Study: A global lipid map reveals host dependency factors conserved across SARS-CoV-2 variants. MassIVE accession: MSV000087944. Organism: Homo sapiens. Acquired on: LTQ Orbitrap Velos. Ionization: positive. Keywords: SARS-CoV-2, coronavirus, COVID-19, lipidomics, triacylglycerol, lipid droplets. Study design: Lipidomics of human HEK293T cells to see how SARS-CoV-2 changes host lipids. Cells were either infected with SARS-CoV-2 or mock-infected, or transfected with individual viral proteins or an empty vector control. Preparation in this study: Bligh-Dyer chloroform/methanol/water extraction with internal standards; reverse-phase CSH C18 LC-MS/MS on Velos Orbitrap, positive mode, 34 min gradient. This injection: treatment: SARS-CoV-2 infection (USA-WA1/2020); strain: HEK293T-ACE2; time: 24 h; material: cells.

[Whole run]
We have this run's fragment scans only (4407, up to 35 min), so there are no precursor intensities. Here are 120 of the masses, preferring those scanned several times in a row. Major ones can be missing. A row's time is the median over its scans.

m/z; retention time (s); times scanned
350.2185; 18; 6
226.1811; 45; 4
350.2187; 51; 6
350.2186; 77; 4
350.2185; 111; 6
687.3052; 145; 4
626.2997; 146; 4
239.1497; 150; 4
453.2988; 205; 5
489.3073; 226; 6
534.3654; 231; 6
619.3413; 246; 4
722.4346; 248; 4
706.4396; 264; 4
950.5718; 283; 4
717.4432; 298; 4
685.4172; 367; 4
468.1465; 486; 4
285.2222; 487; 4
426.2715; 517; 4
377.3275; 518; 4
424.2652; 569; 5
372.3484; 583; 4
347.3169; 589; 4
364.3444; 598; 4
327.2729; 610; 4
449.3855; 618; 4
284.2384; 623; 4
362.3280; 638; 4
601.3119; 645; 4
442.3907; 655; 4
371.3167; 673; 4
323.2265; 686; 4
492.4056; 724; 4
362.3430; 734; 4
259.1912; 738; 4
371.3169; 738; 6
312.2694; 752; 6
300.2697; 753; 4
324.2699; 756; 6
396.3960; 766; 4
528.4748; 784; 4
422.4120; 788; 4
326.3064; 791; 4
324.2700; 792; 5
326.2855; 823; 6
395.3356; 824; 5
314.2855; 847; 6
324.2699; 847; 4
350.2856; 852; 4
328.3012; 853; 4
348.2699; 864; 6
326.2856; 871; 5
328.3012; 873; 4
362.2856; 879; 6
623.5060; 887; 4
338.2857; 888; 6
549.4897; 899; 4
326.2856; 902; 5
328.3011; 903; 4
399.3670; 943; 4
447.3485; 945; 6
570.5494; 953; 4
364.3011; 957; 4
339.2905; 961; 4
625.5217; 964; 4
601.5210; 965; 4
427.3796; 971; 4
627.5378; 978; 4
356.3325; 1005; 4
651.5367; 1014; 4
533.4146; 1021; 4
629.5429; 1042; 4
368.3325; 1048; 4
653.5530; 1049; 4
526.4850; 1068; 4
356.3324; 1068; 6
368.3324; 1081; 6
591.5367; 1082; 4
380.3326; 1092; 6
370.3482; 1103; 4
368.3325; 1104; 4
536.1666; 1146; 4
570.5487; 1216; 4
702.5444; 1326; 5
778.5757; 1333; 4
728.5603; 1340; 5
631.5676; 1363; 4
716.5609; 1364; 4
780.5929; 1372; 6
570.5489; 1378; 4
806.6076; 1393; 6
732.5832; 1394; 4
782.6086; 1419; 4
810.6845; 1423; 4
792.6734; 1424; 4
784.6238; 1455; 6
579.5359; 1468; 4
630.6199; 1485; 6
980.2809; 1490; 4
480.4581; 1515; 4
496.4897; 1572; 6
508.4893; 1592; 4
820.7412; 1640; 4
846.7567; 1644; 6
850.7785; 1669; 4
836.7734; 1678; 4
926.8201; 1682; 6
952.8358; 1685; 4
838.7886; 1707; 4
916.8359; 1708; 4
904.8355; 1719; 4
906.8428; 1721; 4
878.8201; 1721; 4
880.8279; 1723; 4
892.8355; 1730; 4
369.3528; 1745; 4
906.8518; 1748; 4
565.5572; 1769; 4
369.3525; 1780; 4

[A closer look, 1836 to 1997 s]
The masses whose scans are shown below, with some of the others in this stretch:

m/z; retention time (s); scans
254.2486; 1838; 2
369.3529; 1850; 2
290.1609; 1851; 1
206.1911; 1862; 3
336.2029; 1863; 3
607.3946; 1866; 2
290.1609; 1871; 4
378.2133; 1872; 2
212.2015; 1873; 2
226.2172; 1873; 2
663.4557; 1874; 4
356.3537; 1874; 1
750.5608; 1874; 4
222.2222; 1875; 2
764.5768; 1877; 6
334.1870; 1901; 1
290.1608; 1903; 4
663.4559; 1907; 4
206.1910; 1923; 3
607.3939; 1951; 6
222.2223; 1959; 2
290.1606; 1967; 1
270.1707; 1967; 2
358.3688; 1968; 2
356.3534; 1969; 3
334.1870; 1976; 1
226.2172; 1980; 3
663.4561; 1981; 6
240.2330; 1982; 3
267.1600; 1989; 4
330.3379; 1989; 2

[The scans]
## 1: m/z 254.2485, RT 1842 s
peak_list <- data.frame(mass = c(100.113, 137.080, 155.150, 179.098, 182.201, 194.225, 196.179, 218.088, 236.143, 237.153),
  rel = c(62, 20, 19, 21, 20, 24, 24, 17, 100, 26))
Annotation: Ion formula probably C16H32NO+. Much of the strong signal is not assigned to this ion.

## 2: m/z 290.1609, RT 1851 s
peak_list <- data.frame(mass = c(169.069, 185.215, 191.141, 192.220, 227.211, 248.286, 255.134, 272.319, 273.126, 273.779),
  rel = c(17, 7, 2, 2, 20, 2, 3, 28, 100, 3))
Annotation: Ion formula C13H24NO6+; adduct and structure open. A better scan would help confirm this. Much of the strong signal is not assigned to this ion.

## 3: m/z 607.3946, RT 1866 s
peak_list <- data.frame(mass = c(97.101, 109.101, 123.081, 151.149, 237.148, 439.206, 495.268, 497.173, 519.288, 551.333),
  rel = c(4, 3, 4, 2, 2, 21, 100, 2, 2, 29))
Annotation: C38H56O4P+; most likely C38H55O4P as [M+H]+. No structure assigned.
Candidates for C38H55O4P [M+H]+, with the chance of each: CC(C)(C)c1ccc(OP(=O)(Oc2ccc(C(C)(C)C)cc2C(C)(C)C)Oc2ccc(C(C)(C)C)cc2C(C)(C)C)cc1 (in silico) (16%); (2-tert-butylphenyl) bis(2,4-ditert-butylphenyl) phosphate, CC(C)(C)c1ccc(OP(=O)(Oc2ccccc2C(C)(C)C)Oc2ccc(C(C)(C)C)cc2C(C)(C)C)c(C(C)(C)C)c1 (4%); not listed (80%)
Peak assignments: 439.206 = C26H32O4P+; 495.268 = C30H40O4P+; 551.333 = C34H48O4P+

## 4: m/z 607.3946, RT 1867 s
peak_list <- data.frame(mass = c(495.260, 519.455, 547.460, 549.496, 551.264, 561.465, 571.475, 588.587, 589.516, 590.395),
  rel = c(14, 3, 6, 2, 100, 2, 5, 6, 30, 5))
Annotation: Ion formula probably C38H56O4P+. A better scan would help confirm this. Much of the strong signal is not assigned to this ion.

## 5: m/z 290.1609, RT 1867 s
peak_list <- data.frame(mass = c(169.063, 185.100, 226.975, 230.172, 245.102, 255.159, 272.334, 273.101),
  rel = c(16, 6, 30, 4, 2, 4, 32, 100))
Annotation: Ion formula C13H24NO6+; adduct and structure open. A better scan would help confirm this. Much of the strong signal is not assigned to this ion.

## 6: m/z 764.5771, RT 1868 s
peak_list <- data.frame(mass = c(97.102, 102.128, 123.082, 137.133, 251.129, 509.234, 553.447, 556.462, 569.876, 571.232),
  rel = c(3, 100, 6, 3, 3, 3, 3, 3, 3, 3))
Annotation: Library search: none. No confident formula. Small ions: 123.082 C8H11O+, 102.128 C6H16N+.

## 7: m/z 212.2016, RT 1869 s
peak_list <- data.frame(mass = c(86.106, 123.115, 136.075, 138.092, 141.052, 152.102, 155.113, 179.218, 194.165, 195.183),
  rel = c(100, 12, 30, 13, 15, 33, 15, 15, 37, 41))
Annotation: Ion formula probably C13H26NO+. Much of the strong signal is not assigned to this ion.

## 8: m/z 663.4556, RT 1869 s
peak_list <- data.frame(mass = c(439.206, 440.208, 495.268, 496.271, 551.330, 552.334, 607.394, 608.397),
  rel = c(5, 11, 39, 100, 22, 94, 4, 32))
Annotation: [M+H]+ of C42H63O4P, probably Tris(2,4-di-tert-butylphenyl)phosphate, CC(C)(C)c1ccc(OP(=O)(Oc2ccc(C(C)(C)C)cc2C(C)(C)C)Oc2ccc(C(C)(C)C)cc2C(C)(C)C)c(C(C)(C)C)c1.

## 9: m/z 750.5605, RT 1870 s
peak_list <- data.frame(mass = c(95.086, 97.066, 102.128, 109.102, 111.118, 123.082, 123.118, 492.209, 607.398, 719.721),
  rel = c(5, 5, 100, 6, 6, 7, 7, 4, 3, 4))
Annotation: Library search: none. No confident formula. Small ions: 111.118 C8H15+, 102.128 C6H16N+, 97.066 C6H9O+.

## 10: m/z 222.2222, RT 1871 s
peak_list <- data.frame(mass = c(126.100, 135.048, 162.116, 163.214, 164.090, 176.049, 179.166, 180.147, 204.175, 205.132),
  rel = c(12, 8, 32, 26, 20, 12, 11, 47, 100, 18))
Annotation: Ion formula probably C15H28N+. A better scan would help confirm this. Much of the strong signal is not assigned to this ion.

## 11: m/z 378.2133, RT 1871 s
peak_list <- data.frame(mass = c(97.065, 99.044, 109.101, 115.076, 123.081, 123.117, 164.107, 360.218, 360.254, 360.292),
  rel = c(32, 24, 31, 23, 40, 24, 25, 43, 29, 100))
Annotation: Ion formula probably C17H32NO8+. This spectrum alone may not be enough to confirm it.
Peak assignments: 97.065 = C6H9O+; 99.044 = C5H7O2+; 109.101 = C8H13+; 115.076 = C6H11O2+; 123.081 = C8H11O+; 123.117 = C9H15+; 164.107 = C10H14NO+

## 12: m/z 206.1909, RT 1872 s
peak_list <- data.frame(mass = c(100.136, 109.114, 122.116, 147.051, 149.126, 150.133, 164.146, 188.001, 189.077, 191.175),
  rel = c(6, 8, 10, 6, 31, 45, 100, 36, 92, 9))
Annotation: Ion formula probably C14H24N+. A better scan would help confirm this. Much of the strong signal is not assigned to this ion.

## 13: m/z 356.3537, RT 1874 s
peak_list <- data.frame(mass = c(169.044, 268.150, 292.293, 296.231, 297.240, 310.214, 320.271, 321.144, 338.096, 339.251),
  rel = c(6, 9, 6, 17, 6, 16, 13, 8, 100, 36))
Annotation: Ion formula probably C22H46NO2+. Much of the strong signal is not assigned to this ion.

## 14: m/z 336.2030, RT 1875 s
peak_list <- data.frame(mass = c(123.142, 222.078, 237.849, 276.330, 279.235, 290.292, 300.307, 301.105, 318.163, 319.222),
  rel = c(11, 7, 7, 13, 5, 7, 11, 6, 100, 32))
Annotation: Ion formula probably C15H30NO7+. This spectrum alone may not be enough to confirm it. Much of the strong signal is not assigned to this ion.

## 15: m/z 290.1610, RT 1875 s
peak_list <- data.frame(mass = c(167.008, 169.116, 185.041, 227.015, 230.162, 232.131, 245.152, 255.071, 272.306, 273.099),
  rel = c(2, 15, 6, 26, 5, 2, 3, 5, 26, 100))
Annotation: Ion formula C13H24NO6+; adduct and structure open. A better scan would help confirm this. Much of the strong signal is not assigned to this ion.

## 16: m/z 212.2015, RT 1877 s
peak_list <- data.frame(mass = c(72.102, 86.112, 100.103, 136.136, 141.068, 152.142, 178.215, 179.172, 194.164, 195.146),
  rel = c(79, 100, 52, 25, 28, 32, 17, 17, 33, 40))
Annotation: Ion formula probably C13H26NO+. Much of the strong signal is not assigned to this ion.

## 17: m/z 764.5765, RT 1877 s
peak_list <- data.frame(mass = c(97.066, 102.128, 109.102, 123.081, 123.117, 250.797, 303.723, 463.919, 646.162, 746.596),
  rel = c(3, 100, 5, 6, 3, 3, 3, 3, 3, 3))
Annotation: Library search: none. No confident formula. Small ions: 123.081 C8H11O+, 109.102 C8H13+, 102.128 C6H16N+.

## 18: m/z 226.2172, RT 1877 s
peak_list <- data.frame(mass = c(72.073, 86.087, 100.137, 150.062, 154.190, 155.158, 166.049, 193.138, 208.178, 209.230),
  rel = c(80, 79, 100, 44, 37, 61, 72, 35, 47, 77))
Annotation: Ion formula probably C14H28NO+. A better scan would help confirm this. Much of the strong signal is not assigned to this ion.

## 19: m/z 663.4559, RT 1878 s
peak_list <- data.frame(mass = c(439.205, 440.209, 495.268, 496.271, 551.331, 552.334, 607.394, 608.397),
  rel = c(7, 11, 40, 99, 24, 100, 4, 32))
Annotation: [M+H]+ of C42H63O4P, probably Tris(2,4-di-tert-butylphenyl)phosphate, CC(C)(C)c1ccc(OP(=O)(Oc2ccc(C(C)(C)C)cc2C(C)(C)C)Oc2ccc(C(C)(C)C)cc2C(C)(C)C)c(C(C)(C)C)c1.

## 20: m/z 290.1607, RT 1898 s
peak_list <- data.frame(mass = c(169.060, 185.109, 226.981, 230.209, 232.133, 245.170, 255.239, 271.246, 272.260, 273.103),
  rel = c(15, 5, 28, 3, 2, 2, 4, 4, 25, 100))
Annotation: Ion formula C13H24NO6+; adduct and structure open. A better scan would help confirm this. Much of the strong signal is not assigned to this ion.

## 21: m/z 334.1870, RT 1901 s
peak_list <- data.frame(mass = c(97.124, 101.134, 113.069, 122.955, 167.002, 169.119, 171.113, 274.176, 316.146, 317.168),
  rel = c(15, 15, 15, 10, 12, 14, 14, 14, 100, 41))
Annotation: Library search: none. No confident formula. Small ions: 171.113 C8H15N2O2+.

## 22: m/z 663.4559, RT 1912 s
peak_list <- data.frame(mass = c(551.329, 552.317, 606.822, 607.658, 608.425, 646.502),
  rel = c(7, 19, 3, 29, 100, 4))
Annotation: Ion formula C42H64O4P+; adduct and structure open. A better scan would help confirm this.

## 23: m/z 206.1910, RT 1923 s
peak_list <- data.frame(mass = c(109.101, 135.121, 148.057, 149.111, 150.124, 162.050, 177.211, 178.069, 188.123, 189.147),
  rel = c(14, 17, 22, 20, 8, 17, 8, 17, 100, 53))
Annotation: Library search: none. No confident formula.

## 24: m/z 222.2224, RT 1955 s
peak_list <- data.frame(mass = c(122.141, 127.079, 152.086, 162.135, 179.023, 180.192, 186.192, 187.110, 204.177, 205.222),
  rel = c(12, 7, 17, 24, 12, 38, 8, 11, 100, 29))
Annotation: Ion formula probably C15H28N+. A better scan would help confirm this. Much of the strong signal is not assigned to this ion.

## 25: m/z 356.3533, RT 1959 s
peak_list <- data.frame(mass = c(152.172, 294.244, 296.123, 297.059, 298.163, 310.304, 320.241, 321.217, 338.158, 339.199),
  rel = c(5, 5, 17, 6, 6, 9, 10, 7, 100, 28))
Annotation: Ion formula probably C22H46NO2+. Much of the strong signal is not assigned to this ion.

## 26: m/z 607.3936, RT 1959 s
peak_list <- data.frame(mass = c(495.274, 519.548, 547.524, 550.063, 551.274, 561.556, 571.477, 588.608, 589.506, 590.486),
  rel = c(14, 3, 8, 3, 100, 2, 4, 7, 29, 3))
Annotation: Ion formula probably C38H56O4P+. A better scan would help confirm this. Much of the strong signal is not assigned to this ion.

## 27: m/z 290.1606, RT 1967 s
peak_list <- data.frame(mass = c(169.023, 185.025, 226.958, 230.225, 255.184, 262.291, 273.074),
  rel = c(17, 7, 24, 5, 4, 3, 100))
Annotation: Ion formula C13H24NO6+; adduct and structure open. A better scan would help confirm this. Much of the strong signal is not assigned to this ion.

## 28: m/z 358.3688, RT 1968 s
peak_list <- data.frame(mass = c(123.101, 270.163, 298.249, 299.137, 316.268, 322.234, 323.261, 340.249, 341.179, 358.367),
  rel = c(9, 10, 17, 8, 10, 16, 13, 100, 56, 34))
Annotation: Ion formula probably C22H48NO2+. Much of the strong signal is not assigned to this ion.

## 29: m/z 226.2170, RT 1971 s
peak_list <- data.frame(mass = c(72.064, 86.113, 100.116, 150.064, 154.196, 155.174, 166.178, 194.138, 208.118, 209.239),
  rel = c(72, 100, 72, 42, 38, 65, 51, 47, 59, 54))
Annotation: Ion formula probably C14H28NO+. A better scan would help confirm this. Much of the strong signal is not assigned to this ion.

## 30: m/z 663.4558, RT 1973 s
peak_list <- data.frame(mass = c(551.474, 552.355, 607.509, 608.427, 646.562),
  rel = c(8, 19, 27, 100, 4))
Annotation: Ion formula C42H64O4P+; adduct and structure open. A better scan would help confirm this.

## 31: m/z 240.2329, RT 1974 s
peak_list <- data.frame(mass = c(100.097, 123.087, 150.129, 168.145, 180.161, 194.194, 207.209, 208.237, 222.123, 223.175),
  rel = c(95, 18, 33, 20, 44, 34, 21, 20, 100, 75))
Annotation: Ion formula probably C15H30NO+. A better scan would help confirm this. Much of the strong signal is not assigned to this ion.

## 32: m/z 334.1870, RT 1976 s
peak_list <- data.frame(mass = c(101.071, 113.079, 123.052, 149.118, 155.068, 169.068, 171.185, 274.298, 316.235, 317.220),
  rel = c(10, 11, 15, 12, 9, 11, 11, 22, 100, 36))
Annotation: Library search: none. No confident formula. Small ions: 149.118 C7H17O3+, 101.071 C4H9N2O+.

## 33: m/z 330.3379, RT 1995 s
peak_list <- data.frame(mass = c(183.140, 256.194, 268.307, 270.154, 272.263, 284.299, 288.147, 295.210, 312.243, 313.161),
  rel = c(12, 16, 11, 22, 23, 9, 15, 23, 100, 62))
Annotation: Ion formula probably C20H44NO2+. Much of the strong signal is not assigned to this ion.

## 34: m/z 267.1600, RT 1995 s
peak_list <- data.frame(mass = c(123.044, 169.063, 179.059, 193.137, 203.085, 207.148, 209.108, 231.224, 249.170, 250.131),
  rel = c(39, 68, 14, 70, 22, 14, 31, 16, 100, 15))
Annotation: Ion formula C15H23O4+; adduct and structure open. A better scan would help confirm this. Much of the strong signal is not assigned to this ion.

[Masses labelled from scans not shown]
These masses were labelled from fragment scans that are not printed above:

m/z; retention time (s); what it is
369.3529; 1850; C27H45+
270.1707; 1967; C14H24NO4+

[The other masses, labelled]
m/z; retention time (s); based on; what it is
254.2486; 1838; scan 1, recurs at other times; tentatively C16H32NO+ (the spectrum may be mixed) (perhaps background, or a peak's tail)
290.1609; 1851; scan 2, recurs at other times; probably C13H24NO6+ (the spectrum may be mixed) (perhaps background, or a peak's tail)
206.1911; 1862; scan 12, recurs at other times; tentatively C14H24N+ (the spectrum may be mixed) (perhaps background, or a peak's tail)
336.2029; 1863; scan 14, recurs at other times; tentatively C15H30NO7+ (the spectrum may be mixed) (perhaps background, or a peak's tail)
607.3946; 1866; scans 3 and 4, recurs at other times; probably C38H55O4P [M+H]+ (perhaps background, or a peak's tail)
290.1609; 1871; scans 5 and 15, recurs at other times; probably C13H24NO6+ (the spectrum may be mixed) (perhaps background, or a peak's tail)
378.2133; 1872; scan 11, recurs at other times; tentatively C17H32NO8+ (perhaps background, or a peak's tail)
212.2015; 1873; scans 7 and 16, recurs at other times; tentatively C13H26NO+ (the spectrum may be mixed) (perhaps background, or a peak's tail)
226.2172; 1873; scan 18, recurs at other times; tentatively C14H28NO+ (the spectrum may be mixed) (perhaps background, or a peak's tail)
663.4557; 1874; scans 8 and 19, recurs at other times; likely Tris(2,4-di-tert-butylphenyl)phosphate, C42H63O4P [M+H]+, usually a lab contaminant (perhaps background, or a peak's tail)
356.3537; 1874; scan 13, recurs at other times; tentatively C22H46NO2+ (the spectrum may be mixed) (perhaps background, or a peak's tail)
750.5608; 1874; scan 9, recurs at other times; unknown (perhaps background, or a peak's tail)
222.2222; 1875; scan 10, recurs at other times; tentatively C15H28N+ (the spectrum may be mixed) (perhaps background, or a peak's tail)
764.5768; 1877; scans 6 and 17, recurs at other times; unknown (perhaps background, or a peak's tail)
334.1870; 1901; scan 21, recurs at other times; unknown (perhaps background, or a peak's tail)
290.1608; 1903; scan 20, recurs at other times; probably C13H24NO6+ (the spectrum may be mixed) (perhaps background, or a peak's tail)
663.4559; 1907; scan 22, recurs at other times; probably C42H64O4P+ (perhaps background, or a peak's tail)
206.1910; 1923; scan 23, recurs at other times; unknown (perhaps background, or a peak's tail)
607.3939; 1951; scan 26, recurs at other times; tentatively C38H56O4P+ (the spectrum may be mixed) (perhaps background, or a peak's tail)
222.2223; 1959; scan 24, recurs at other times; tentatively C15H28N+ (the spectrum may be mixed) (perhaps background, or a peak's tail)
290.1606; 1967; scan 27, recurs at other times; probably C13H24NO6+ (the spectrum may be mixed) (perhaps background, or a peak's tail)
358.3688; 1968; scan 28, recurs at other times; tentatively C22H48NO2+ (the spectrum may be mixed) (perhaps background, or a peak's tail)
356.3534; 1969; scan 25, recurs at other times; tentatively C22H46NO2+ (the spectrum may be mixed) (perhaps background, or a peak's tail)
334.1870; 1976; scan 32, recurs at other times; unknown (perhaps background, or a peak's tail)
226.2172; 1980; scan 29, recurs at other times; tentatively C14H28NO+ (the spectrum may be mixed) (perhaps background, or a peak's tail)
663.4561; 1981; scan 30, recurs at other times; probably C42H64O4P+ (perhaps background, or a peak's tail)
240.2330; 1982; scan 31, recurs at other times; tentatively C15H30NO+ (the spectrum may be mixed) (perhaps background, or a peak's tail)
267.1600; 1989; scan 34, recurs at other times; probably C15H23O4+ (the spectrum may be mixed) (perhaps background, or a peak's tail)
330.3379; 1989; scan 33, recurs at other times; tentatively C20H44NO2+ (the spectrum may be mixed) (perhaps background, or a peak's tail)